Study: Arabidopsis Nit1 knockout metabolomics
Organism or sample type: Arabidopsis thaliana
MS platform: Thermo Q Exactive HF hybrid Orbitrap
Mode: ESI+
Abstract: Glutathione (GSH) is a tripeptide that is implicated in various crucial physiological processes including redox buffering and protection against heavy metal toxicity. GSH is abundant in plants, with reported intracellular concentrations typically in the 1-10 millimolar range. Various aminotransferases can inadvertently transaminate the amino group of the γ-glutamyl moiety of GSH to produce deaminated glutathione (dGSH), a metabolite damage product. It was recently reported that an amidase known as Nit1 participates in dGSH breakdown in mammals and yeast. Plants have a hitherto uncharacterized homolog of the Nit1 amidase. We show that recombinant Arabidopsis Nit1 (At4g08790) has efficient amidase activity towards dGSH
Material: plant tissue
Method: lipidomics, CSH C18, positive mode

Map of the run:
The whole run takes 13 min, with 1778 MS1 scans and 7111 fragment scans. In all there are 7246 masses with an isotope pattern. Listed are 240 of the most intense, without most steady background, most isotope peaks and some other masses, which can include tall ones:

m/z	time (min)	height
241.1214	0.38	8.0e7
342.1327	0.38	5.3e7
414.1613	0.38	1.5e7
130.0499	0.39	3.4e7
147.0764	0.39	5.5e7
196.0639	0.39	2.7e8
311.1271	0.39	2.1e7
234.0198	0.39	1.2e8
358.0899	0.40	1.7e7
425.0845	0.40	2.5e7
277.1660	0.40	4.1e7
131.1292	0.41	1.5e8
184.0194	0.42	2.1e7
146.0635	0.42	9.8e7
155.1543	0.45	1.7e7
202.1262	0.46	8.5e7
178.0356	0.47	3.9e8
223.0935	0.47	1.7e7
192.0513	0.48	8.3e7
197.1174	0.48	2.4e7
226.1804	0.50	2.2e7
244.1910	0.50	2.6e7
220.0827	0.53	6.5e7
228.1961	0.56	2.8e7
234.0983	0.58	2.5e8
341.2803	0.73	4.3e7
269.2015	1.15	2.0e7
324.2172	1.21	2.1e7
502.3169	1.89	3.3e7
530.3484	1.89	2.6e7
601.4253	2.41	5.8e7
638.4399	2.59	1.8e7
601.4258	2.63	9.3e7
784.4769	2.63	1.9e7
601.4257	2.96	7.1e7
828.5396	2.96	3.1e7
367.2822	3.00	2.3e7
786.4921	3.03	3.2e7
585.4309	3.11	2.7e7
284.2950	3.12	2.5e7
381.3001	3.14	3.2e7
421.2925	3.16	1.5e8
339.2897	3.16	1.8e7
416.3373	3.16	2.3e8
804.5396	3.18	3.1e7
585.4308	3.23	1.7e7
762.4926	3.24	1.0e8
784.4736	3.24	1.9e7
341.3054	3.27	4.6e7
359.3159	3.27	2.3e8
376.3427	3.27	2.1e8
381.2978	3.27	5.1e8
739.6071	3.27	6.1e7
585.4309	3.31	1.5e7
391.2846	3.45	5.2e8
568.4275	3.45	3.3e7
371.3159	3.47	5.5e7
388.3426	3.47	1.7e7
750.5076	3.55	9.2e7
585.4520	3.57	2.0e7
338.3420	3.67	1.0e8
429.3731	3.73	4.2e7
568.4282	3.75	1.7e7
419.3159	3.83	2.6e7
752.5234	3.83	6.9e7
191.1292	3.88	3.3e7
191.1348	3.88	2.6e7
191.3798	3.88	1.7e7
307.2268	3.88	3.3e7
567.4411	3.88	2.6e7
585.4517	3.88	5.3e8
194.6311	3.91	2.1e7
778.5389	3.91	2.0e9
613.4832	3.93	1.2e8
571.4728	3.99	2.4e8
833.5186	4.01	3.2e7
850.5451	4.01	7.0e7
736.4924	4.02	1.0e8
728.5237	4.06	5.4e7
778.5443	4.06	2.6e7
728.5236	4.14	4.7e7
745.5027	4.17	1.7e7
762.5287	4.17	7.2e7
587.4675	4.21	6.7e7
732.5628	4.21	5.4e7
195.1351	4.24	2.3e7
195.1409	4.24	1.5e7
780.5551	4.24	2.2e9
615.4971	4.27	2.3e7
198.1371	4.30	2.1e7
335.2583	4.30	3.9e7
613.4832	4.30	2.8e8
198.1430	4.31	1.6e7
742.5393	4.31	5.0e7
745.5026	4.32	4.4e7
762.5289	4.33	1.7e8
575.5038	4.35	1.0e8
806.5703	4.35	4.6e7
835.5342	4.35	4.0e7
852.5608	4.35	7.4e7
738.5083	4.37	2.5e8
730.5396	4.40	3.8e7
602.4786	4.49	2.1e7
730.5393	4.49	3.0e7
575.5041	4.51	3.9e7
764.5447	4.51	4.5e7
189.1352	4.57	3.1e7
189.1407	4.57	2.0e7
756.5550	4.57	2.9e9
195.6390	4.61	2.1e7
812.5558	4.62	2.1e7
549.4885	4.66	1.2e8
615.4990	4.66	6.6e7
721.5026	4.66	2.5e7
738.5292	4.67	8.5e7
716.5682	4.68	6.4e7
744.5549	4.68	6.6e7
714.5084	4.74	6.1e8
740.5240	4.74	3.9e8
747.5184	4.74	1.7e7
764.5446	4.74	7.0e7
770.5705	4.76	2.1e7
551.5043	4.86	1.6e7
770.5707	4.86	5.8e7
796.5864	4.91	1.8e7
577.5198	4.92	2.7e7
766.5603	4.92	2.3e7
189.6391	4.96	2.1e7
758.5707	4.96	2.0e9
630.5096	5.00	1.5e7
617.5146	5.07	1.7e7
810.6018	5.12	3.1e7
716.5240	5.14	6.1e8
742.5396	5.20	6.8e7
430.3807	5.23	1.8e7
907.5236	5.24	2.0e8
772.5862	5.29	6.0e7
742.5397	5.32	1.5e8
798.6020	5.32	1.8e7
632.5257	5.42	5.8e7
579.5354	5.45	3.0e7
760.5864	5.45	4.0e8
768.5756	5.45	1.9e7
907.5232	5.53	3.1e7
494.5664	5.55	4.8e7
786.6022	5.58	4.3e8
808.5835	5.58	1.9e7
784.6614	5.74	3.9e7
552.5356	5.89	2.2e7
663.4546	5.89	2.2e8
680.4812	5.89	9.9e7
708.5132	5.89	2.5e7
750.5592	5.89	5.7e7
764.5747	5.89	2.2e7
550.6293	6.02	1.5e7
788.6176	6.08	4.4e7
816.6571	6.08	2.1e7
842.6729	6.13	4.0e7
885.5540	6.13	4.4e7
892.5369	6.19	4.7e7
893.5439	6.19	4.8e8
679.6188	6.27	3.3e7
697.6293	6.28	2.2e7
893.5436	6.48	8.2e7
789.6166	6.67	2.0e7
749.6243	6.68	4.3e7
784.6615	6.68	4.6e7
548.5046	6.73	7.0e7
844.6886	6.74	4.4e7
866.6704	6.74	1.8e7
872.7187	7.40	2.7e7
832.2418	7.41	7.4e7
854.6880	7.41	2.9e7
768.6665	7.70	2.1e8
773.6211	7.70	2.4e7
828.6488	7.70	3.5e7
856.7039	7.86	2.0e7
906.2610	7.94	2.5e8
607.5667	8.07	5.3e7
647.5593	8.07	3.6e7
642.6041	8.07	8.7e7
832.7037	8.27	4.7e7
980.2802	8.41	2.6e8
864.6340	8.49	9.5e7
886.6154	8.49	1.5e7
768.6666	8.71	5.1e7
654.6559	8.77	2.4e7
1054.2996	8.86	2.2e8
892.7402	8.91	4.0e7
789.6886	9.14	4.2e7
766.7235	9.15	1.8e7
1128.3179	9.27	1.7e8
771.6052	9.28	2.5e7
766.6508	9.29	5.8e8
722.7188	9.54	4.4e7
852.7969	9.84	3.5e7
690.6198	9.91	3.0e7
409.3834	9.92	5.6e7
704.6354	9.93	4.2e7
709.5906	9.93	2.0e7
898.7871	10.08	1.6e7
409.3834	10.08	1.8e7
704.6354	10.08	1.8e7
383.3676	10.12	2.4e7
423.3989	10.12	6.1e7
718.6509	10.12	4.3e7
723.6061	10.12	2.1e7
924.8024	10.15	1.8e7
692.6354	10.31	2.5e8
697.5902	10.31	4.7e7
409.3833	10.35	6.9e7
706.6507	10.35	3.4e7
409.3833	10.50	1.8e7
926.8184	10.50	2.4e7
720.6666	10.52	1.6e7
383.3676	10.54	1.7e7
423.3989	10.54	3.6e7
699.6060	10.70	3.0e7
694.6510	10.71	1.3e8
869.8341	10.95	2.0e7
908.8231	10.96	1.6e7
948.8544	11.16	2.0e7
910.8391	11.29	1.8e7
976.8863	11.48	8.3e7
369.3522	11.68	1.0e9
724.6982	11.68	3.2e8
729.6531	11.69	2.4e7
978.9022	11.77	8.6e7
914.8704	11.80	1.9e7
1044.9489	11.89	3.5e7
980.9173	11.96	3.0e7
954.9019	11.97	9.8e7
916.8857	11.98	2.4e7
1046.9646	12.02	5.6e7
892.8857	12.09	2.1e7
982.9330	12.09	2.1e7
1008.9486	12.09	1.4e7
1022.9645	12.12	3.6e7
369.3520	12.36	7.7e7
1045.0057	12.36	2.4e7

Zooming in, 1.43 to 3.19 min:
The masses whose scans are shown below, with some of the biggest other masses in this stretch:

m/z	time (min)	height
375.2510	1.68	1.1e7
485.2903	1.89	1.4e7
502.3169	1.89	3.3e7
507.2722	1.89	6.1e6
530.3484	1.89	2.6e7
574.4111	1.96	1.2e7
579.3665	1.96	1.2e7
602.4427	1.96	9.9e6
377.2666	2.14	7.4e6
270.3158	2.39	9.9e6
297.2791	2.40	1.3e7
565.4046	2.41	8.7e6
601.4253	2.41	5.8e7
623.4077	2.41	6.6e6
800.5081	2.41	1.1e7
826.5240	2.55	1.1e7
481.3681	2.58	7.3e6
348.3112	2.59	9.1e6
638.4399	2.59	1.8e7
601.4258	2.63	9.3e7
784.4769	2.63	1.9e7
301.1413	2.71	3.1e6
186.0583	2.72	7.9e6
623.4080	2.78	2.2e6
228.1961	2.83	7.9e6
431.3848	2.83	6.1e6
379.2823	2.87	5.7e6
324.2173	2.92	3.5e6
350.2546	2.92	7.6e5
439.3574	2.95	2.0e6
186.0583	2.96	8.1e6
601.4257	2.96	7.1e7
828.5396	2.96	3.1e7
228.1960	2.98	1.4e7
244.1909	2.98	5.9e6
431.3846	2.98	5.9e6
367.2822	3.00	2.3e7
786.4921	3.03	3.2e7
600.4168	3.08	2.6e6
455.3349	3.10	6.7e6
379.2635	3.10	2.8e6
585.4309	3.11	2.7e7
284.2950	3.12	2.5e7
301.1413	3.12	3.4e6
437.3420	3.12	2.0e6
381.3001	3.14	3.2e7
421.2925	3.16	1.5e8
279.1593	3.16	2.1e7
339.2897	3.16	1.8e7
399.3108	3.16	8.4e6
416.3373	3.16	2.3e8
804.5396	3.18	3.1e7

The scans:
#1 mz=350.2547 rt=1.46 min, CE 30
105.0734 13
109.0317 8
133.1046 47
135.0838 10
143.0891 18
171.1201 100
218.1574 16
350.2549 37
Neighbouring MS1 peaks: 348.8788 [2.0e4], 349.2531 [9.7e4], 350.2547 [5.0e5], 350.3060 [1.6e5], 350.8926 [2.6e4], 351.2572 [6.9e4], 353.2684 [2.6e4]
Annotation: Formula candidates: C18H40NOS2+ 0.15.

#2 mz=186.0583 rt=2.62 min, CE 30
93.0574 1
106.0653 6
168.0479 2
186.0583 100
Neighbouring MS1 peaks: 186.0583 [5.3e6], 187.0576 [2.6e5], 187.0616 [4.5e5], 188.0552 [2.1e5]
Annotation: Tentative composition C8H12NO2S+. The call may need more than this one scan. Estimated probability 0.71.
Peak formulas, by exact mass:
  93.0574 = C6H7N+•
  106.0653 = C7H8N+ loss of CH4O2S
  168.0479 = C8H10NOS+ loss of H2O
  186.0583 = precursor

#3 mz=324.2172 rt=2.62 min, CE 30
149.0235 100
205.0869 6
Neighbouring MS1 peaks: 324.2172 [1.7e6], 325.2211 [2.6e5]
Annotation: [M+NH4]+ of C18H26O4; probably Dipentyl phthalate, CCCCCOC(=O)c1ccccc1C(=O)OCCCCC or a near isomer. Estimated probability 0.83.
Peak formulas, by exact mass:
  149.0235 = C8H5O3+

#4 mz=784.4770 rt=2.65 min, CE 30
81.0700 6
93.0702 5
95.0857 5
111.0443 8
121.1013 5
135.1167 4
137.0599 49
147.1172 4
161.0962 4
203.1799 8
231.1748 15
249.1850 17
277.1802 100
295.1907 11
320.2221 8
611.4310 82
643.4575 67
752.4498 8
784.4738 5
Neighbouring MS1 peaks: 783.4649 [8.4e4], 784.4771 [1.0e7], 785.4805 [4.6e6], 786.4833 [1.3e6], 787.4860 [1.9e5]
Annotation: Ion formula C41H71NO11P+; adduct and structure open. Another ion of the same compound would help confirm this. Estimated probability 0.93.
Peak formulas, by exact mass:
  81.0700 = C6H9+
  93.0702 = C7H9+
  95.0857 = C7H11+
  111.0443 = C6H7O2+
  135.1167 = C10H15+
  137.0599 = C8H9O2+
  147.1172 = C11H15+
  161.0962 = C11H13O+
  203.1799 = C15H23+
  231.1748 = C16H23O+
  249.1850 = C16H25O2+
  277.1802 = C17H25O3+
  295.1907 = C17H27O4+
  320.2221 = C19H30NO3+
  611.4310 = C38H59O6+
  643.4575 = C39H63O7+
  752.4498 = C40H67NO10P+ loss of CH4O
  784.4738 = precursor

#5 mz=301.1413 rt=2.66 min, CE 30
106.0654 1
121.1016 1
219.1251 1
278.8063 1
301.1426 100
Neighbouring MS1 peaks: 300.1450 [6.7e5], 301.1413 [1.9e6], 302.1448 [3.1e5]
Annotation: Ion formula C16H22NaO4+; adduct and structure open. Another ion of the same compound would help confirm this.

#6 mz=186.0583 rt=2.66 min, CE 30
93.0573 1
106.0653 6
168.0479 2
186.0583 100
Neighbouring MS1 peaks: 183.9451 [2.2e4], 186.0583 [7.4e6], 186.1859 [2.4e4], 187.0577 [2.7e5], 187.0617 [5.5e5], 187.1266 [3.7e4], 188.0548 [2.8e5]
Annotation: Tentative composition C8H12NO2S+. The call may need more than this one scan. Estimated probability 0.73.
Peak formulas, by exact mass:
  93.0573 = C6H7N+•
  106.0653 = C7H8N+ loss of CH4O2S
  168.0479 = C8H10NOS+ loss of H2O
  186.0583 = precursor

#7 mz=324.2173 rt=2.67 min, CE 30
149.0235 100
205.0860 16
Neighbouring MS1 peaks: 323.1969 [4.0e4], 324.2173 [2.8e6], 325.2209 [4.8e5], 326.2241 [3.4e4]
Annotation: Ion C18H30NO4+, likely [M+NH4]+ of C18H26O4; structure open. Estimated probability 0.98. Likely class: Benzene and substituted derivatives.
Peak formulas, by exact mass:
  149.0235 = C8H5O3+
Possible structures for C18H26O4 [M+NH4]+ (probability):
  1-O-butyl 2-O-hexyl benzene-1,2-dicarboxylate, CCCCCCOC(=O)c1ccccc1C(=O)OCCCC, p=0.12
  not listed, p=0.88

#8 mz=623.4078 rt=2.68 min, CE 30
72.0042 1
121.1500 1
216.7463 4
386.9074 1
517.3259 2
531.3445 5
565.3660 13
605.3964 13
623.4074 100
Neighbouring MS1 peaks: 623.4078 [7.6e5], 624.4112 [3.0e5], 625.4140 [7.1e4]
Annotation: Ion C40H56NaO4+, likely [M+Na]+ of C40H56O4; structure open. Estimated probability 0.88.
Peak formulas, by exact mass:
  531.3445 = C33H48NaO4+ loss of C7H8
  565.3660 = C37H50NaO3+ loss of C3H6O
  605.3964 = C40H54NaO3+ loss of H2O
  623.4074 = precursor
Possible structures for C40H56O4 [M+Na]+ (probability):
  9'-cis-neoxanthin, CC(C=C=C1C(C)(C)CC(O)CC1(C)O)=CC=CC(C)=CC=CC=C(C)C=CC=C(C)C=CC12OC1(C)CC(O)CC2(C)C, p=0.12
  CC(=O)CC(O)CC(C)=C(C)CC(=O)C(C)=CC=CC(C)=CC=CC=C(C)C=CC=C(C)C=CC1=C(C)CC(O)CC1(C)C (in silico), p=0.05
  capsorubin, CC(C=CC=C(C)C=CC(=O)C1(C)CC(O)CC1(C)C)=CC=CC=C(C)C=CC=C(C)C=CC(=O)C1(C)CC(O)CC1(C)C, p=0.03
  not listed, p=0.80

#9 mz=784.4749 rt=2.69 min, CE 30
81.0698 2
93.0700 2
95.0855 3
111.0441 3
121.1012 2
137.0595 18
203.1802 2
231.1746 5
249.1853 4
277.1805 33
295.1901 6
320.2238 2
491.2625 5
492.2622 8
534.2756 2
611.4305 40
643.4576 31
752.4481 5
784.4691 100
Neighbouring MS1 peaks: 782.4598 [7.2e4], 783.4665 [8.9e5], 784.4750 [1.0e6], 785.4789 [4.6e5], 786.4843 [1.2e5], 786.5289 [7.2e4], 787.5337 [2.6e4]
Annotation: Neutral losses: CH4O to 752.4481. Fragments with one fitting formula: 111.0441 C6H7O2+, 95.0855 C7H11+, 93.0700 C7H9+.

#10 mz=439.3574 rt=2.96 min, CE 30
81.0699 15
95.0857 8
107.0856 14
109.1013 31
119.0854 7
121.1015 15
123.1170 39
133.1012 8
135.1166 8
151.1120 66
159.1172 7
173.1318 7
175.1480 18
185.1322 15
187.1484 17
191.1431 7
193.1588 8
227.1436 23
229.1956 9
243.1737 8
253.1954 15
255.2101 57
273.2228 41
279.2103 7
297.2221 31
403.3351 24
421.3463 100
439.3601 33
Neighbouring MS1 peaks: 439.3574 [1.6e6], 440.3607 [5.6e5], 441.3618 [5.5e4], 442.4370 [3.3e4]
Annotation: Ion formula C30H47O2+; adduct and structure open. Estimated probability 0.99.
Peak formulas, by exact mass:
  81.0699 = C6H9+
  95.0857 = C7H11+
  107.0856 = C8H11+
  109.1013 = C8H13+
  119.0854 = C9H11+
  123.1170 = C9H15+
  133.1012 = C10H13+
  135.1166 = C10H15+
  151.1120 = C10H15O+
  159.1172 = C12H15+
  173.1318 = C13H17+
  175.1480 = C13H19+
  185.1322 = C14H17+
  187.1484 = C14H19+
  191.1431 = C13H19O+
  193.1588 = C13H21O+
  227.1436 = C16H19O+
  229.1956 = C17H25+
  243.1737 = C17H23O+
  253.1954 = C19H25+
  255.2101 = C19H27+
  279.2103 = C21H27+
  297.2221 = C21H29O+
  421.3463 = C30H45O+ loss of H2O
  439.3601 = precursor

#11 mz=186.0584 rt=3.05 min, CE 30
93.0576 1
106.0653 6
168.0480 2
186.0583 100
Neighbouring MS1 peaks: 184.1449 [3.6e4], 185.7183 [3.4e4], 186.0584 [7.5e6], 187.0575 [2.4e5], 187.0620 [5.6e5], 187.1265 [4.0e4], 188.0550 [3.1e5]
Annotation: Tentative composition C8H12NO2S+. The call may need more than this one scan. Estimated probability 0.82.
Peak formulas, by exact mass:
  93.0576 = C6H7N+•
  106.0653 = C7H8N+ loss of CH4O2S
  168.0480 = C8H10NOS+ loss of H2O
  186.0583 = precursor

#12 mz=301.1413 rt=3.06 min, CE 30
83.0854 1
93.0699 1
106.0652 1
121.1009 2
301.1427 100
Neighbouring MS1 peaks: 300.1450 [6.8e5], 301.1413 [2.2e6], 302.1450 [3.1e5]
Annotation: Tentatively Dibutyl phthalate, CCCCOC(=O)c1ccccc1C(=O)OCCCC or a related isomer (C16H22O4, [M+Na]+). Estimated probability 0.57. Likely class: Benzene and substituted derivatives. Another ion of the same compound would help confirm this.
Peak formulas, by exact mass:
  83.0854 = C6H11+
  93.0699 = C7H9+
  301.1427 = precursor

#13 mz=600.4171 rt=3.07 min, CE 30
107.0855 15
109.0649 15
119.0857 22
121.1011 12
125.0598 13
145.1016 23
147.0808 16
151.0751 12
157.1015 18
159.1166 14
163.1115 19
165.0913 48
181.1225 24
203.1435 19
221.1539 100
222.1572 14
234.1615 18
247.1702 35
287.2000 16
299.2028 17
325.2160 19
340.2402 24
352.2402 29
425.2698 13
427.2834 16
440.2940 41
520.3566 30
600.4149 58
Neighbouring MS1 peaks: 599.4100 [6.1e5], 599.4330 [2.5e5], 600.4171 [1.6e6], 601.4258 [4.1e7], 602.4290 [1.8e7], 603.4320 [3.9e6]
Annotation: Fragments with one fitting formula: 165.0913 C10H13O2+, 163.1115 C11H15O+, 159.1166 C12H15+, 157.1015 C12H13+, 145.1016 C11H13+, 125.0598 C7H9O2+, 119.0857 C9H11+, 109.0649 C7H9O+, 107.0855 C8H11+.

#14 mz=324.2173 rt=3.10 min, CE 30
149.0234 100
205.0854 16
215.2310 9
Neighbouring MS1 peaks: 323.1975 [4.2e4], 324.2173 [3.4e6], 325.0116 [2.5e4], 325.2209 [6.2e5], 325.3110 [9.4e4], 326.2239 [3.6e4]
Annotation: Tentatively Dipentyl phthalate, CCCCCOC(=O)c1ccccc1C(=O)OCCCCC or a related isomer (C18H26O4, [M+NH4]+). Estimated probability 0.52. Likely class: Benzene and substituted derivatives.
Peak formulas, by exact mass:
  149.0234 = C8H5O3+

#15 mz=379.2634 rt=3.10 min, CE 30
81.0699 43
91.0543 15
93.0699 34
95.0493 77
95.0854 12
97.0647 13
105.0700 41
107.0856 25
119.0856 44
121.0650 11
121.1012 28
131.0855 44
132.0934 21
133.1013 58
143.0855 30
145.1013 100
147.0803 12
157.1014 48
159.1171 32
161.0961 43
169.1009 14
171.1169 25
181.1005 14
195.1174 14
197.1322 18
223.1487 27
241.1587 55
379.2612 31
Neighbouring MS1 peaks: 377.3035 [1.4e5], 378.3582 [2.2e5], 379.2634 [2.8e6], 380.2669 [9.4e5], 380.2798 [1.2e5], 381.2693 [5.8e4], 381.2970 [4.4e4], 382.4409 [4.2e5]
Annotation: Ion formula C26H35O2+; adduct and structure open. Estimated probability 0.96. Likely class: Prenol lipids.
Peak formulas, by exact mass:
  81.0699 = C6H9+
  91.0543 = C7H7+
  93.0699 = C7H9+
  95.0493 = C6H7O+
  95.0854 = C7H11+
  97.0647 = C6H9O+
  105.0700 = C8H9+
  107.0856 = C8H11+
  119.0856 = C9H11+
  121.0650 = C8H9O+
  131.0855 = C10H11+
  132.0934 = C10H12+•
  133.1013 = C10H13+
  143.0855 = C11H11+
  145.1013 = C11H13+
  147.0803 = C10H11O+
  157.1014 = C12H13+
  159.1171 = C12H15+
  161.0961 = C11H13O+
  169.1009 = C13H13+
  171.1169 = C13H15+
  181.1005 = C14H13+
  195.1174 = C15H15+
  197.1322 = C15H17+
  223.1487 = C17H19+
  241.1587 = C17H21O+
  379.2612 = precursor

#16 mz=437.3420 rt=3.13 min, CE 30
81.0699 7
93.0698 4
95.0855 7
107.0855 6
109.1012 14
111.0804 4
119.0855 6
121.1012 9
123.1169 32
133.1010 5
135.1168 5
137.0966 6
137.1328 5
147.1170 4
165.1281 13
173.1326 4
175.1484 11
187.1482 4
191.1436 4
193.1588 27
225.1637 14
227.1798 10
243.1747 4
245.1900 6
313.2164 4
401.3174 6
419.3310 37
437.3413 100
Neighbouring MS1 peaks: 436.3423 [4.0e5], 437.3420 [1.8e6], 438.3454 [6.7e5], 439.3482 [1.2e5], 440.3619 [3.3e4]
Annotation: Ion formula C30H45O2+; adduct and structure open. Estimated probability 0.99.
Peak formulas, by exact mass:
  81.0699 = C6H9+
  93.0698 = C7H9+
  95.0855 = C7H11+
  107.0855 = C8H11+
  109.1012 = C8H13+
  111.0804 = C7H11O+
  119.0855 = C9H11+
  123.1169 = C9H15+
  133.1010 = C10H13+
  135.1168 = C10H15+
  137.0966 = C9H13O+
  137.1328 = C10H17+
  147.1170 = C11H15+
  165.1281 = C11H17O+
  173.1326 = C13H17+
  175.1484 = C13H19+
  187.1482 = C14H19+
  191.1436 = C13H19O+
  193.1588 = C13H21O+
  225.1637 = C17H21+
  227.1798 = C17H23+
  243.1747 = C17H23O+
  245.1900 = C17H25O+
  313.2164 = C21H29O2+
  419.3310 = C30H43O+ loss of H2O
  437.3413 = precursor

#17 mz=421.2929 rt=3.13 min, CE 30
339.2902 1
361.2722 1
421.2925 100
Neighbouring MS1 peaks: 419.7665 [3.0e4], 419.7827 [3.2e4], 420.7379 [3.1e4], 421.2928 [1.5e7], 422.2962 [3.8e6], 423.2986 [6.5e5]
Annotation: Tentative composition C23H42NaO5+.
Peak formulas, by exact mass:
  339.2902 = C21H39O3+ loss of C2H3NaO2
  361.2722 = C21H38NaO3+ loss of C2H4O2
  421.2925 = precursor

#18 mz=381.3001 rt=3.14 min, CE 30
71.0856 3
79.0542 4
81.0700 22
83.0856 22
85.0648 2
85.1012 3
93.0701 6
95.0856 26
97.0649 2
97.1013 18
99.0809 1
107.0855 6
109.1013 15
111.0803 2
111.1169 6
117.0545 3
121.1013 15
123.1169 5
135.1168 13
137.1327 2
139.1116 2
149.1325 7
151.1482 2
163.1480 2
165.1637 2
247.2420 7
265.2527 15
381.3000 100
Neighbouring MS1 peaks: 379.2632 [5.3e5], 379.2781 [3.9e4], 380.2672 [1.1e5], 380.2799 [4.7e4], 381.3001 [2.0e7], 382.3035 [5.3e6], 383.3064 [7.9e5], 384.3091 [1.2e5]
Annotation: Ion formula C23H41O4+; adduct and structure open. Estimated probability 1.00.
Peak formulas, by exact mass:
  71.0856 = C5H11+
  79.0542 = C6H7+
  81.0700 = C6H9+
  83.0856 = C6H11+
  85.0648 = C5H9O+
  85.1012 = C6H13+
  93.0701 = C7H9+
  95.0856 = C7H11+
  97.0649 = C6H9O+
  97.1013 = C7H13+
  99.0809 = C6H11O+
  107.0855 = C8H11+
  109.1013 = C8H13+
  111.0803 = C7H11O+
  111.1169 = C8H15+
  117.0545 = C5H9O3+
  123.1169 = C9H15+
  135.1168 = C10H15+
  137.1327 = C10H17+
  139.1116 = C9H15O+
  149.1325 = C11H17+
  151.1482 = C11H19+
  163.1480 = C12H19+
  165.1637 = C12H21+
  247.2420 = C18H31+
  265.2527 = C18H33O+
  381.3000 = precursor

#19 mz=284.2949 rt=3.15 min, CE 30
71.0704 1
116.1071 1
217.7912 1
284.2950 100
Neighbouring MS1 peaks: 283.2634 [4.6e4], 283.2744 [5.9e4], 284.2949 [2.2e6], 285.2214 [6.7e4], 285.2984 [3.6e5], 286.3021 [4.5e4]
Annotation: Ion formula C18H38NO+; adduct and structure open. A better scan would help confirm this.

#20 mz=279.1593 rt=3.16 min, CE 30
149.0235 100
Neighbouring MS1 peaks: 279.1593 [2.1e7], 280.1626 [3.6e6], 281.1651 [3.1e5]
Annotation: Tentatively Dibutyl phthalate, CCCCOC(=O)c1ccccc1C(=O)OCCCC or a related isomer (C16H22O4, [M+H]+). Estimated probability 0.61.
Peak formulas, by exact mass:
  149.0235 = C8H5O3+
Possible structures for C16H22O4 [M+H]+ (probability):
  Dibutyl phthalate, CCCCOC(=O)c1ccccc1C(=O)OCCCC, p=0.47
  Diisobutyl phthalate, CC(C)COC(=O)c1ccccc1C(=O)OCC(C)C, p=0.06
  Octyl hydrogen phthalate, CCCCCCCCOC(=O)c1ccccc1C(=O)O, p=0.06
  not listed, p=0.41

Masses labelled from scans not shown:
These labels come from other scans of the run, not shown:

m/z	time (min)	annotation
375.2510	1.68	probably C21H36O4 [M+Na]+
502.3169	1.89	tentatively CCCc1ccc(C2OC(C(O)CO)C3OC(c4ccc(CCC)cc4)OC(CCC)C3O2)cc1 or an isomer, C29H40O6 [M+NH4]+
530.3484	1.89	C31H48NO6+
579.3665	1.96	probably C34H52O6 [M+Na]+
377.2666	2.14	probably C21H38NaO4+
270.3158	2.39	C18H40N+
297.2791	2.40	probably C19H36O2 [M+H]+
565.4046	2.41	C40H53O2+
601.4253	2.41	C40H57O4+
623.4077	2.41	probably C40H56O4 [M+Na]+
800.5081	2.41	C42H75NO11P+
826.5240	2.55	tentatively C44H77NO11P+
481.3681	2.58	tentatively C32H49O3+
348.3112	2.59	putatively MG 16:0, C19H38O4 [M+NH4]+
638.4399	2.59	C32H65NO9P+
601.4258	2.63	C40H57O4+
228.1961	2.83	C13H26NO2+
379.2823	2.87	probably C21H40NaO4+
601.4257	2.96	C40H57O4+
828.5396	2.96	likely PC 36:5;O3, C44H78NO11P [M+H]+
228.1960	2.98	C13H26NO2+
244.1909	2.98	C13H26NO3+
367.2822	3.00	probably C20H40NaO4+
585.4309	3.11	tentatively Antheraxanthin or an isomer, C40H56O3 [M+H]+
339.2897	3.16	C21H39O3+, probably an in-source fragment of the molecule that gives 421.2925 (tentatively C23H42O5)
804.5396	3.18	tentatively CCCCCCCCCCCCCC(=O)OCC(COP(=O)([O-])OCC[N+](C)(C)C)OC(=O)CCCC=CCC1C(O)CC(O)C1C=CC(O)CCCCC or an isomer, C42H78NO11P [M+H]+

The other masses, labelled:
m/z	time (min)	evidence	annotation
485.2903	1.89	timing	probably [M+H]+ of the molecule that gives 502.3169 (C29H40O6)
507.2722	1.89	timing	probably [M+Na]+ of the molecule that gives 502.3169 (C29H40O6)
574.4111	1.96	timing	probably [M+NH4]+ of the molecule that gives 579.3665 (C34H52O6)
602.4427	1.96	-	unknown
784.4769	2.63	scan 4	probably C41H71NO11P+
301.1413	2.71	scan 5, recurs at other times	probably C16H22NaO4+ (perhaps background, or a peak's tail)
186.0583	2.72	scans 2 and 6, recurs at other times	tentatively C8H12NO2S+ (perhaps background, or a peak's tail)
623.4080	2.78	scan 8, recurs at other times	probably C40H56O4 [M+Na]+ (perhaps background, or a peak's tail)
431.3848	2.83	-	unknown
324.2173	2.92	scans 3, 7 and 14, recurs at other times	likely Dipentyl phthalate or an isomer, C18H26O4 [M+NH4]+, usually a lab contaminant (perhaps background, or a peak's tail)
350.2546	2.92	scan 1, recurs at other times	unknown (perhaps background, or a peak's tail)
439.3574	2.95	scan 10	C30H47O2+
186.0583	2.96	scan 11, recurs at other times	tentatively C8H12NO2S+ (perhaps background, or a peak's tail)
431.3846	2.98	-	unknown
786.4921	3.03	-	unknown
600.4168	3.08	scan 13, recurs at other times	unknown (perhaps background, or a peak's tail)
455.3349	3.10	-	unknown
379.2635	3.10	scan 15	C26H35O2+
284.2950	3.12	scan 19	probably C18H38NO+
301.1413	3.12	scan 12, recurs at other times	tentatively Dibutyl phthalate or an isomer, C16H22O4 [M+Na]+, usually a lab contaminant (perhaps background, or a peak's tail)
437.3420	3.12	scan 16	C30H45O2+
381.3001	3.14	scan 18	C23H41O4+
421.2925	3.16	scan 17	tentatively C23H42NaO5+, which with 399.3108, 416.3373 and 339.2897 fits [M+Na]+ of C23H42O5
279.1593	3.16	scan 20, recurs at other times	tentatively Dibutyl phthalate or an isomer, C16H22O4 [M+H]+, usually a lab contaminant (perhaps background, or a peak's tail)
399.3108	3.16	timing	probably [M+H]+ of the molecule that gives 421.2925 (tentatively C23H42O5)
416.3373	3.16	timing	probably [M+NH4]+ of the molecule that gives 421.2925 (tentatively C23H42O5)

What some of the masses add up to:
- At 1.89 min, 3 masses probably come from one molecule, tentatively CCCc1ccc(C2OC(C(O)CO)C3OC(c4ccc(CCC)cc4)OC(CCC)C3O2)cc1 or an isomer (C29H40O6): 502.3169 [M+NH4]+, 485.2903 [M+H]+ and 507.2722 [M+Na]+.
- At 1.96 min, 2 masses probably come from one molecule, C34H52O6: 579.3665 [M+Na]+ and 574.4111 [M+NH4]+.
- At 3.16 min, 4 masses probably come from one molecule, C23H42O5: 421.2925 [M+Na]+, 399.3108 [M+H]+, 416.3373 [M+NH4]+ and 339.2897 fragment.